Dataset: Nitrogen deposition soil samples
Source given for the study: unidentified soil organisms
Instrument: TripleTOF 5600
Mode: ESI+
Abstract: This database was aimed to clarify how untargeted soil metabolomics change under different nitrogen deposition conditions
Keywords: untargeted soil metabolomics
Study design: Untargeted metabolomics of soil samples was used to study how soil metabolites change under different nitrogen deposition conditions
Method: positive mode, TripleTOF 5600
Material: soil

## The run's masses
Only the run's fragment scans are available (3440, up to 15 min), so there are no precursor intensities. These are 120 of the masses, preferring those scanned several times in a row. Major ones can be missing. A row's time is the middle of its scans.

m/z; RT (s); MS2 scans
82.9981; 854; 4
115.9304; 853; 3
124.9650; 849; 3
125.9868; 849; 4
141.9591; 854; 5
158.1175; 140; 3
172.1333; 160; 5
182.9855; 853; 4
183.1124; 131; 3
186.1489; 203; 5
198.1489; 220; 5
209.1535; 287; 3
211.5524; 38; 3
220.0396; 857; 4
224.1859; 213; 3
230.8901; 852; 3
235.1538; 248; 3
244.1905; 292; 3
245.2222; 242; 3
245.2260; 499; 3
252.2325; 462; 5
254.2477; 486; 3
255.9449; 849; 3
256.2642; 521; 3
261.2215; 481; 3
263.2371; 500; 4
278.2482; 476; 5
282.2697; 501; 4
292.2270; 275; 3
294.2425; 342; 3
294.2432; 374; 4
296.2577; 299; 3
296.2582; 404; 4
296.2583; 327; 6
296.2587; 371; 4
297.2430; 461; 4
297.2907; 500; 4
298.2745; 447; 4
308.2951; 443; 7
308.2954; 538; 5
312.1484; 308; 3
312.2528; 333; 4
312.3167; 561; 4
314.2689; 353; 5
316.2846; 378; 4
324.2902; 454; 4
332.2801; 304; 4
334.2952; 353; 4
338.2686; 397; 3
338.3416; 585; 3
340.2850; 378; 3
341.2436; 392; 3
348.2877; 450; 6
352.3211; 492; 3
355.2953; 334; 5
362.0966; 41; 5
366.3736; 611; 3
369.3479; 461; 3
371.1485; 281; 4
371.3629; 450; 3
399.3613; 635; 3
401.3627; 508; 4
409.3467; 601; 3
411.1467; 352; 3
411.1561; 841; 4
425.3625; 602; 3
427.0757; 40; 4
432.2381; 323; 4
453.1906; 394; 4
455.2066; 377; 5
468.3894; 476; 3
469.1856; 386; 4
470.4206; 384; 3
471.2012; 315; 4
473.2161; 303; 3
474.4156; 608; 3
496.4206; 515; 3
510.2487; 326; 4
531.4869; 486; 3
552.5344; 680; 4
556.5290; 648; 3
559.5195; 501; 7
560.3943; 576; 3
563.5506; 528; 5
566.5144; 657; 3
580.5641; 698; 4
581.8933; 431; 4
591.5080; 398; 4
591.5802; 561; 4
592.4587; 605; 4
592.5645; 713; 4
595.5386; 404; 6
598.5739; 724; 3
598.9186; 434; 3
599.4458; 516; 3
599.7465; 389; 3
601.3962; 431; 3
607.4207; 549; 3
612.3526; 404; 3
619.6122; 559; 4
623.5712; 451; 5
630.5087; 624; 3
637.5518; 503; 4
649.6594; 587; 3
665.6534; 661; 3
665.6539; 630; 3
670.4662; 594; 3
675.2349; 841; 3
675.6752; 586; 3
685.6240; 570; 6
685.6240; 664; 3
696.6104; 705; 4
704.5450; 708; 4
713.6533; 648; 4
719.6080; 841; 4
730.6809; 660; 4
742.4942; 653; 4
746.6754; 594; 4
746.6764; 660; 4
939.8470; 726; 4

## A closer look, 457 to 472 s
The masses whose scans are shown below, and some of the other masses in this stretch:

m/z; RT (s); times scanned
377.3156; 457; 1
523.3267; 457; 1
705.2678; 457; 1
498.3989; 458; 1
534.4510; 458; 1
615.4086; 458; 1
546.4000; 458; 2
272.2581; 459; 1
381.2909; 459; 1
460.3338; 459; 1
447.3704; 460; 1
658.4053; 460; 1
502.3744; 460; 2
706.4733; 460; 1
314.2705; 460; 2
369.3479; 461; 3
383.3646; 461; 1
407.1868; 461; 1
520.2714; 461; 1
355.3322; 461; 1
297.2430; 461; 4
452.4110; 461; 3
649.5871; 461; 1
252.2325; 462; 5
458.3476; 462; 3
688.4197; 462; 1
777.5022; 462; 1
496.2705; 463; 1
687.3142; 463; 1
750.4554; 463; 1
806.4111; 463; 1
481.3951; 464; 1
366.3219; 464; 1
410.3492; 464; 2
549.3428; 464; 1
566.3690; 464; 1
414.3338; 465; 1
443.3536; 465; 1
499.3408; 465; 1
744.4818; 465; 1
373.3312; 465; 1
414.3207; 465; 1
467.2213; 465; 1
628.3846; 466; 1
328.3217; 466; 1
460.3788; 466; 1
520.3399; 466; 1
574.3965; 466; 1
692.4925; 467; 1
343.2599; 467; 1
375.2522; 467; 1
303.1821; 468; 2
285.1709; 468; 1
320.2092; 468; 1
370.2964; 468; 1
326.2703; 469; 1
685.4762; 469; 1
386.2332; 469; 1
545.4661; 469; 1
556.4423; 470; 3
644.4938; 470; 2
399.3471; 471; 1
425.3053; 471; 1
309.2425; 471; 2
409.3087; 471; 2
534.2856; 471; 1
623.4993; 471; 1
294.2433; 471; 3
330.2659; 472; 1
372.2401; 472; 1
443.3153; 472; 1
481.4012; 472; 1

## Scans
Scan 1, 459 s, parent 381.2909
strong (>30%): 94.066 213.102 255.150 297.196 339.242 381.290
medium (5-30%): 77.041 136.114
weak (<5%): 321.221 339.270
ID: [M+H]+ of C25H36N2O; a weak lead is 1,3-bis[2,6-di(propan-2-yl)phenyl]urea, CC(C)c1cccc(C(C)C)c1NC(=O)Nc1c(C(C)C)cccc1C(C)C or something close to it.
Ranked candidates for C25H36N2O [M+H]+: 1,3-bis[2,6-di(propan-2-yl)phenyl]urea, CC(C)c1cccc(C(C)C)c1NC(=O)Nc1c(C(C)C)cccc1C(C)C 0.37 | other 0.63
Peak assignments: 94.066: C6H8N+ | 136.114: C9H14N+ | 213.102: C13H13N2O+ | 255.150: C16H19N2O+ | 297.196: C19H25N2O+ loss of C6H12 | 339.242: C22H31N2O+ loss of C3H6 | 339.270: C24H35O+ loss of CH2N2 | 381.290: C25H37N2O+ precursor

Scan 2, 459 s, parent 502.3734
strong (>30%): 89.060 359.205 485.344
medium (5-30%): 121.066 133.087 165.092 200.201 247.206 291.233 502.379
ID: C27H52NO7+; most likely C27H48O7 as [M+NH4]+. No structure assigned.
Ranked candidates for C27H48O7 [M+NH4]+: CCCCCCC(C)(C)c1ccc(OCCOCCOCCOCCOCCOCCO)cc1 0.13 | CCCCCCCCCc1ccc(OCCOCCOCCOCCOCCOCCO)cc1 0.12 | other 0.75
Peak assignments: 165.092: C10H13O2+ | 200.201: C12H26NO+ | 247.206: C17H27O+ | 359.205: C18H31O7+ | 485.344: C27H49O7+ loss of NH3 | 502.379: C27H52NO7+ precursor

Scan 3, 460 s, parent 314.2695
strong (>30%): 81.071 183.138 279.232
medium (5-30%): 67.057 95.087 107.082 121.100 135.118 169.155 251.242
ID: The ion is C18H36NO3+.
Peak assignments: 81.071: C6H9+ | 95.087: C7H11+ | 121.100: C9H13+ | 135.118: C10H15+ | 183.138: C11H19O2+ | 279.232: C18H31O2+ loss of H2O + NH3

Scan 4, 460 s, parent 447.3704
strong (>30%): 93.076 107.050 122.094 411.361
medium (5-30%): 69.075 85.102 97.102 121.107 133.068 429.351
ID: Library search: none. No confident formula. Low-mass fragments fit 97.102 C7H13+, 85.102 C6H13+.

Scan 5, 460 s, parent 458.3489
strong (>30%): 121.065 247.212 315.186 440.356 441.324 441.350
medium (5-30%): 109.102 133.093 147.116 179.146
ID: The ion is C25H48NO6+. A better scan would help confirm this.
Peak assignments: 109.102: C8H13+ | 121.065: C8H9O+ | 147.116: C11H15+ | 441.324: C25H45O6+ loss of NH3

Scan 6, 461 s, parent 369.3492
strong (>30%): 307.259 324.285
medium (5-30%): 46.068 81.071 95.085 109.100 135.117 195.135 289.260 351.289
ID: The ion is C22H45N2O2+. A better scan would help confirm this. Much of the strong signal is not assigned to this ion.

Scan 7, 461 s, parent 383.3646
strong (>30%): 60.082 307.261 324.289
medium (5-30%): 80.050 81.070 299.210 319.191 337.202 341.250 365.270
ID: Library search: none. Tentative formulas, best first: C23H47N2O2+, score 0.17. Neutral losses: C3H9N to 324.289. Low-mass fragments fit 81.070 C6H9+, 80.050 C5H6N+, 60.082 C3H10N+.

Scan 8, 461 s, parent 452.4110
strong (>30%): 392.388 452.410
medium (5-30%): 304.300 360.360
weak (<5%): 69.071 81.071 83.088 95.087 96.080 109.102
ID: C28H54NO3+; most likely C28H53NO3 as [M+H]+. No structure assigned.
Peak assignments: 81.071: C6H9+ | 304.300: C21H38N+ | 360.360: C25H46N+ loss of C3H8O3 | 392.388: C26H50NO+ loss of C2H4O2 | 452.410: C28H54NO3+ precursor

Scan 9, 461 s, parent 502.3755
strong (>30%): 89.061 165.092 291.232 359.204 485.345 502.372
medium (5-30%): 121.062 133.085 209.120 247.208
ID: C27H52NO7+; most likely C27H48O7 as [M+NH4]+. No structure assigned.
Ranked candidates for C27H48O7 [M+NH4]+: CCCCCCC(C)(C)c1ccc(OCCOCCOCCOCCOCCOCCO)cc1 0.50 | other 0.50
Peak assignments: 165.092: C10H13O2+ | 359.204: C18H31O7+ | 485.345: C27H49O7+ loss of NH3 | 502.372: C27H52NO7+ precursor

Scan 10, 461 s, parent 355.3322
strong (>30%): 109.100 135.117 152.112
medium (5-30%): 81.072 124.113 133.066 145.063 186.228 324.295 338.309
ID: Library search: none. No confident formula. Low-mass fragments fit 135.117 C10H15+, 124.113 C8H14N+.

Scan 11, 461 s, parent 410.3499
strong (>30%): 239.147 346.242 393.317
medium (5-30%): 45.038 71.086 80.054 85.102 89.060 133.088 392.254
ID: The ion is C21H48NO6+. A better scan would help confirm this. Much of the strong signal is not assigned to this ion.

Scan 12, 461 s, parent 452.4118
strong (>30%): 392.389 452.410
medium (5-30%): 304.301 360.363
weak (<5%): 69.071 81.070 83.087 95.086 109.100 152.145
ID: C28H54NO3+; most likely C28H53NO3 as [M+H]+. No structure assigned.
Peak assignments: 81.070: C6H9+ | 304.301: C21H38N+ | 360.363: C25H46N+ loss of C3H8O3 | 392.389: C26H50NO+ loss of C2H4O2 | 452.410: C28H54NO3+ precursor

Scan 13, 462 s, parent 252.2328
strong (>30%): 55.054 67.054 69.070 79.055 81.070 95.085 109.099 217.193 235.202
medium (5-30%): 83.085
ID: A weak lead: FA 16:2 amide, C16H29NO, [M+H]+.
Peak assignments: 55.054: C4H7+ | 67.054: C5H7+ | 69.070: C5H9+ | 79.055: C6H7+ | 81.070: C6H9+ | 83.085: C6H11+ | 95.085: C7H11+ | 217.193: C16H25+ loss of H2O + NH3

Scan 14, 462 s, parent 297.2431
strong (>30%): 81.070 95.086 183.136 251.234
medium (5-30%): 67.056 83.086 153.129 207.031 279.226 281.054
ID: The ion is C18H33O3+. A better scan would help confirm this.

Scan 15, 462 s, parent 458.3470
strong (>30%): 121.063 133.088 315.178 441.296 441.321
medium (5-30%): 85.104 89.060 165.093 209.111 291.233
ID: The ion is C25H48NO6+.
Peak assignments: 315.178: C16H27O6+ | 441.321: C25H45O6+ loss of NH3

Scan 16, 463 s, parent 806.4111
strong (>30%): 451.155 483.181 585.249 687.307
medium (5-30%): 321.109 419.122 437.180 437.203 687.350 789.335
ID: Ion formula probably C45H60NO12+.
Peak assignments: 437.180: C22H29O9+ | 437.203: C19H33O11+ | 483.181: C30H27O6+ | 585.249: C35H37O8+ | 687.350: C41H51O9+

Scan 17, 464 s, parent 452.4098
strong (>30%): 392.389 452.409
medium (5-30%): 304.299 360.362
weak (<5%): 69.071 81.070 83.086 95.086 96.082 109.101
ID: C28H54NO3+; most likely C28H53NO3 as [M+H]+. No structure assigned.
Peak assignments: 69.071: C5H9+ | 81.070: C6H9+ | 304.299: C21H38N+ | 360.362: C25H46N+ loss of C3H8O3 | 392.389: C26H50NO+ loss of C2H4O2 | 452.409: C28H54NO3+ precursor

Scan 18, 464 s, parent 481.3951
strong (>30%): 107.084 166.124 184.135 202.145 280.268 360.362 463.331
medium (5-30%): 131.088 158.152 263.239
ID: Ion formula probably C28H53N2O4+. A better scan would help confirm this.
Peak assignments: 107.084: C8H11+ | 166.124: C10H16NO+ | 184.135: C10H18NO2+ | 202.145: C10H20NO3+ | 263.239: C18H31O+ | 360.362: C25H46N+

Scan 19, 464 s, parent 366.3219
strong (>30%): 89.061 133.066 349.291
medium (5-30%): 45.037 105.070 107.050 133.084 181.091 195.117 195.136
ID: The ion is C19H44NO5+. A better scan would help confirm this.

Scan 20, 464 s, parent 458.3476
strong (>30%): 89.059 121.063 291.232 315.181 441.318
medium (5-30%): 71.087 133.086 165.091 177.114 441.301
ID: C25H48NO6+; most likely C25H44O6 as [M+NH4]+. No structure assigned.
Ranked candidates for C25H44O6 [M+NH4]+: CCCCCCC(C)(C)c1ccc(OCCOCCOCCOCCOCCO)cc1 0.28 | CCCCCCCCCc1ccc(OCCOCCOCCOCCOCCO)cc1 0.14 | other 0.58
Peak assignments: 165.091: C10H13O2+ | 315.181: C16H27O6+ | 441.318: C25H45O6+ loss of NH3

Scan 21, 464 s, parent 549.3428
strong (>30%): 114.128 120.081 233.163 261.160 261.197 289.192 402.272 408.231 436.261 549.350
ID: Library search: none. No confident formula. Low-mass fragments fit 120.081 C8H10N+, 114.128 C7H16N+. Often a marker: 120.081 (phenylalanine immonium); isomers are possible.

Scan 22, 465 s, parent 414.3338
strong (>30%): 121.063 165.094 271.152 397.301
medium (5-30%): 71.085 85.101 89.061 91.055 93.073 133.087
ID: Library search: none. No confident formula. Low-mass fragments fit 91.055 C7H7+, 85.101 C6H13+, 71.085 C5H11+.

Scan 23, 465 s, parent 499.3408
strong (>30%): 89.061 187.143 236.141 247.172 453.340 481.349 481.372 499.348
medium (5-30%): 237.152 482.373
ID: Ion formula probably C31H47O5+.
Ranked candidates for C31H46O5 [M+H]+: CC1CCC2(C(=O)O)CCC3(C)C(=CCC4C5(C)CC(=O)C6OCOCC6(C)C5CCC43C)C2C1C 0.14 | other 0.86
Peak assignments: 247.172: C16H23O2+ | 453.340: C30H45O3+ loss of CH2O2 | 499.348: C31H47O5+ precursor

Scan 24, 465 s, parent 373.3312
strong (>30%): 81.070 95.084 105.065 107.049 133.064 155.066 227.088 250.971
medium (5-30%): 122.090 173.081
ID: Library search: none. No confident formula. Low-mass fragments fit 105.065 C3H9N2O2+, 81.070 C6H9+.

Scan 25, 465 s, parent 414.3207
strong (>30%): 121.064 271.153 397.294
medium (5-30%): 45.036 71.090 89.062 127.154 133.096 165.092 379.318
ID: C23H44NO5+; most likely C23H40O5 as [M+NH4]+. No structure assigned. A better scan would help confirm this.
Ranked candidates for C23H40O5 [M+NH4]+: CCCCCCC(C)(C)c1ccc(OCCOCCOCCOCCO)cc1 0.31 | nonoxynol 4, CCCCCCCCCc1ccc(OCCOCCOCCOCCO)cc1 0.05 | other 0.64
Peak assignments: 121.064: C8H9O+ | 165.092: C10H13O2+ | 271.153: C14H23O5+ | 397.294: C23H41O5+ loss of NH3

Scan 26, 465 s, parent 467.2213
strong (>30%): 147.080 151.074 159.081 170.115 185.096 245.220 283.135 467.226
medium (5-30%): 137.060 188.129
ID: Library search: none. No confident formula.

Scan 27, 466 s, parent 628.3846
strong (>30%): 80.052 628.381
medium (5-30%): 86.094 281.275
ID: Ion formula probably C31H59KNO9+. This ion alone may not settle the call.

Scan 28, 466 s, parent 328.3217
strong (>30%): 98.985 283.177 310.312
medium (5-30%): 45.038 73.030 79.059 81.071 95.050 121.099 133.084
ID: The ion is C20H42NO2+. Much of the strong signal is not assigned to this ion.

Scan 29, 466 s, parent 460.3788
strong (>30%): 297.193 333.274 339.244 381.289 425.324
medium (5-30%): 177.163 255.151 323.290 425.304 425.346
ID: Ion formula probably C29H50NO3+. This ion alone may not settle the call. Much of the strong signal is not assigned to this ion.

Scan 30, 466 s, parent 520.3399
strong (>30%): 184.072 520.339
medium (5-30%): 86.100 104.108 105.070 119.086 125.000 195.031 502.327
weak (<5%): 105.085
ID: Fragments are those of a lysophosphatidylcholine. Mass fits LPC 18:2, C26H50NO7P, as [M+H]+.
Peak assignments: 104.108: C5H14NO+ | 105.070: C8H9+ | 119.086: C9H11+ | 125.000: C2H6O4P+ | 184.072: C5H15NO4P+ | 502.327: C26H49NO6P+ loss of H2O | 520.339: C26H51NO7P+ precursor

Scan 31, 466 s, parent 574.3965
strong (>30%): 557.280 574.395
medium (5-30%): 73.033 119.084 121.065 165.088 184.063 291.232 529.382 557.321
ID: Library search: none. No confident formula.

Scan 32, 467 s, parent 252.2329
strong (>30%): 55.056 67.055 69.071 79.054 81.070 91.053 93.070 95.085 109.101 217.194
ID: A weak lead: FA 16:2 amide, C16H29NO, [M+H]+.
Peak assignments: 55.056: C4H7+ | 67.055: C5H7+ | 69.071: C5H9+ | 79.054: C6H7+ | 81.070: C6H9+ | 91.053: C7H7+ | 93.070: C7H9+ | 95.085: C7H11+ | 109.101: C8H13+ | 217.194: C16H25+ loss of H2O + NH3

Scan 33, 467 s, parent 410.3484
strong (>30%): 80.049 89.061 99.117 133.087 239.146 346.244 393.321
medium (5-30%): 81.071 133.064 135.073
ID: Ion formula probably C21H48NO6+. Class: Organooxygen compounds.
Peak assignments: 81.071: C6H9+ | 99.117: C7H15+ | 133.064: C9H9O+ | 393.321: C21H45O6+ loss of NH3

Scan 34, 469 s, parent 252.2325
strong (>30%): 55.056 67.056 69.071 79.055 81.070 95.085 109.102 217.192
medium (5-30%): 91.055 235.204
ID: A weak lead: FA 16:2 amide, C16H29NO, [M+H]+.
Peak assignments: 55.056: C4H7+ | 67.056: C5H7+ | 69.071: C5H9+ | 79.055: C6H7+ | 81.070: C6H9+ | 91.055: C7H7+ | 95.085: C7H11+ | 109.102: C8H13+ | 235.204: C16H27O+ loss of NH3

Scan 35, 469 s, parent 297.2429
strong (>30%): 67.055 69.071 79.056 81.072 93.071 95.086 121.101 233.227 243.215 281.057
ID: Ion formula probably C18H33O3+. A better scan would help confirm this. Much of the strong signal is not assigned to this ion.

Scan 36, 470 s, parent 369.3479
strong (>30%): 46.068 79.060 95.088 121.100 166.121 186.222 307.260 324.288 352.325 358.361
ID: The ion is C22H45N2O2+. This ion alone may not settle the call. Much of the strong signal is not assigned to this ion.

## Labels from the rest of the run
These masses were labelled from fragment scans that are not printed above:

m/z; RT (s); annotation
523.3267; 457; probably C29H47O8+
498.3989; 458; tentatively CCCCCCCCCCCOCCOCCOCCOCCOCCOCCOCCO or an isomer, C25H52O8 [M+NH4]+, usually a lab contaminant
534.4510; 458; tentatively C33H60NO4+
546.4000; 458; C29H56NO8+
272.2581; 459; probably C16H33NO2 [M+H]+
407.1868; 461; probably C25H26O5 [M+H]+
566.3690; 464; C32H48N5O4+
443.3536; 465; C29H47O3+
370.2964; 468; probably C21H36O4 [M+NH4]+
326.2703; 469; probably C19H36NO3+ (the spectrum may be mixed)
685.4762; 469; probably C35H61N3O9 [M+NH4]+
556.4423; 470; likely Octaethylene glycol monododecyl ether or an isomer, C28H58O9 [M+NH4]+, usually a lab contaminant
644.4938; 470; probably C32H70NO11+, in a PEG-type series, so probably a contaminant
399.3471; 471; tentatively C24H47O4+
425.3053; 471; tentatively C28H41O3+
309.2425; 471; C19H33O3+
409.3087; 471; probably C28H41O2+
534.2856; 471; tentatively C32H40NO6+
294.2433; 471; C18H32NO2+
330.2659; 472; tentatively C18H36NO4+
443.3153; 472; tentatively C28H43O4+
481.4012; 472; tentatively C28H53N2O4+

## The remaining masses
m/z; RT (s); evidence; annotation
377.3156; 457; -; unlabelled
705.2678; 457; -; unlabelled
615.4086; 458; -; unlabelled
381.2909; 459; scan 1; tentatively 1,3-bis[2,6-di(propan-2-yl)phenyl]urea or an isomer, C25H36N2O [M+H]+, usually a lab contaminant
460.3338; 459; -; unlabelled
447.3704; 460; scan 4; unlabelled
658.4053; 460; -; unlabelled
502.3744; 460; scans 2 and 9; probably C27H48O7 [M+NH4]+
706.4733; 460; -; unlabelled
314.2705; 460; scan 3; C18H36NO3+
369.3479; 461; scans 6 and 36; probably C22H45N2O2+ (the spectrum may be mixed)
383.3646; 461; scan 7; unlabelled
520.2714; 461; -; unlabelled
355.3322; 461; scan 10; unlabelled
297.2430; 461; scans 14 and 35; probably C18H33O3+
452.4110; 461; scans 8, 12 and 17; probably C28H53NO3 [M+H]+
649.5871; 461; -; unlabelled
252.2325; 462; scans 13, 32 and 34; tentatively FA 16:2 amide, C16H29NO [M+H]+
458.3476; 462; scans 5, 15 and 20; probably C25H44O6 [M+NH4]+
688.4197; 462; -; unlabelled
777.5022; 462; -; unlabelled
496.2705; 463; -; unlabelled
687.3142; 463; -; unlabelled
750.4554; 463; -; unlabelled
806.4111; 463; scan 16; tentatively C45H60NO12+
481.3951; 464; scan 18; tentatively C28H53N2O4+
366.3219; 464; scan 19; probably C19H44NO5+
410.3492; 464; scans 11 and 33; probably C21H48NO6+ (the spectrum may be mixed)
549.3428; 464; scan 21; unlabelled
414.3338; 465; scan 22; unlabelled
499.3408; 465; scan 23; tentatively C31H47O5+
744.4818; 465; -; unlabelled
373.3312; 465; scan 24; unlabelled
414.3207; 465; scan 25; probably C23H40O5 [M+NH4]+
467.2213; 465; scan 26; unlabelled
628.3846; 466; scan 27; tentatively C31H59KNO9+
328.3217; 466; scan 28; probably C20H42NO2+ (the spectrum may be mixed)
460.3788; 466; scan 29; tentatively C29H50NO3+ (the spectrum may be mixed)
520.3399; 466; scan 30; LPC 18:2, C26H50NO7P [M+H]+
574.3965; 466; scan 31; unlabelled
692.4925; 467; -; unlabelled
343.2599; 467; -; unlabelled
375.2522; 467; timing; probably [M+Na]+ of the molecule that gives 370.2964 (C21H36O4)
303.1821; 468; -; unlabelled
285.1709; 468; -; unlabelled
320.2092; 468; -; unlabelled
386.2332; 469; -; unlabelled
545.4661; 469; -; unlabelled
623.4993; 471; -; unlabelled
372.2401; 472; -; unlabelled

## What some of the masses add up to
- At 468 s, 2 masses probably come from one molecule, C21H36O4: 370.2964 [M+NH4]+ and 375.2522 [M+Na]+.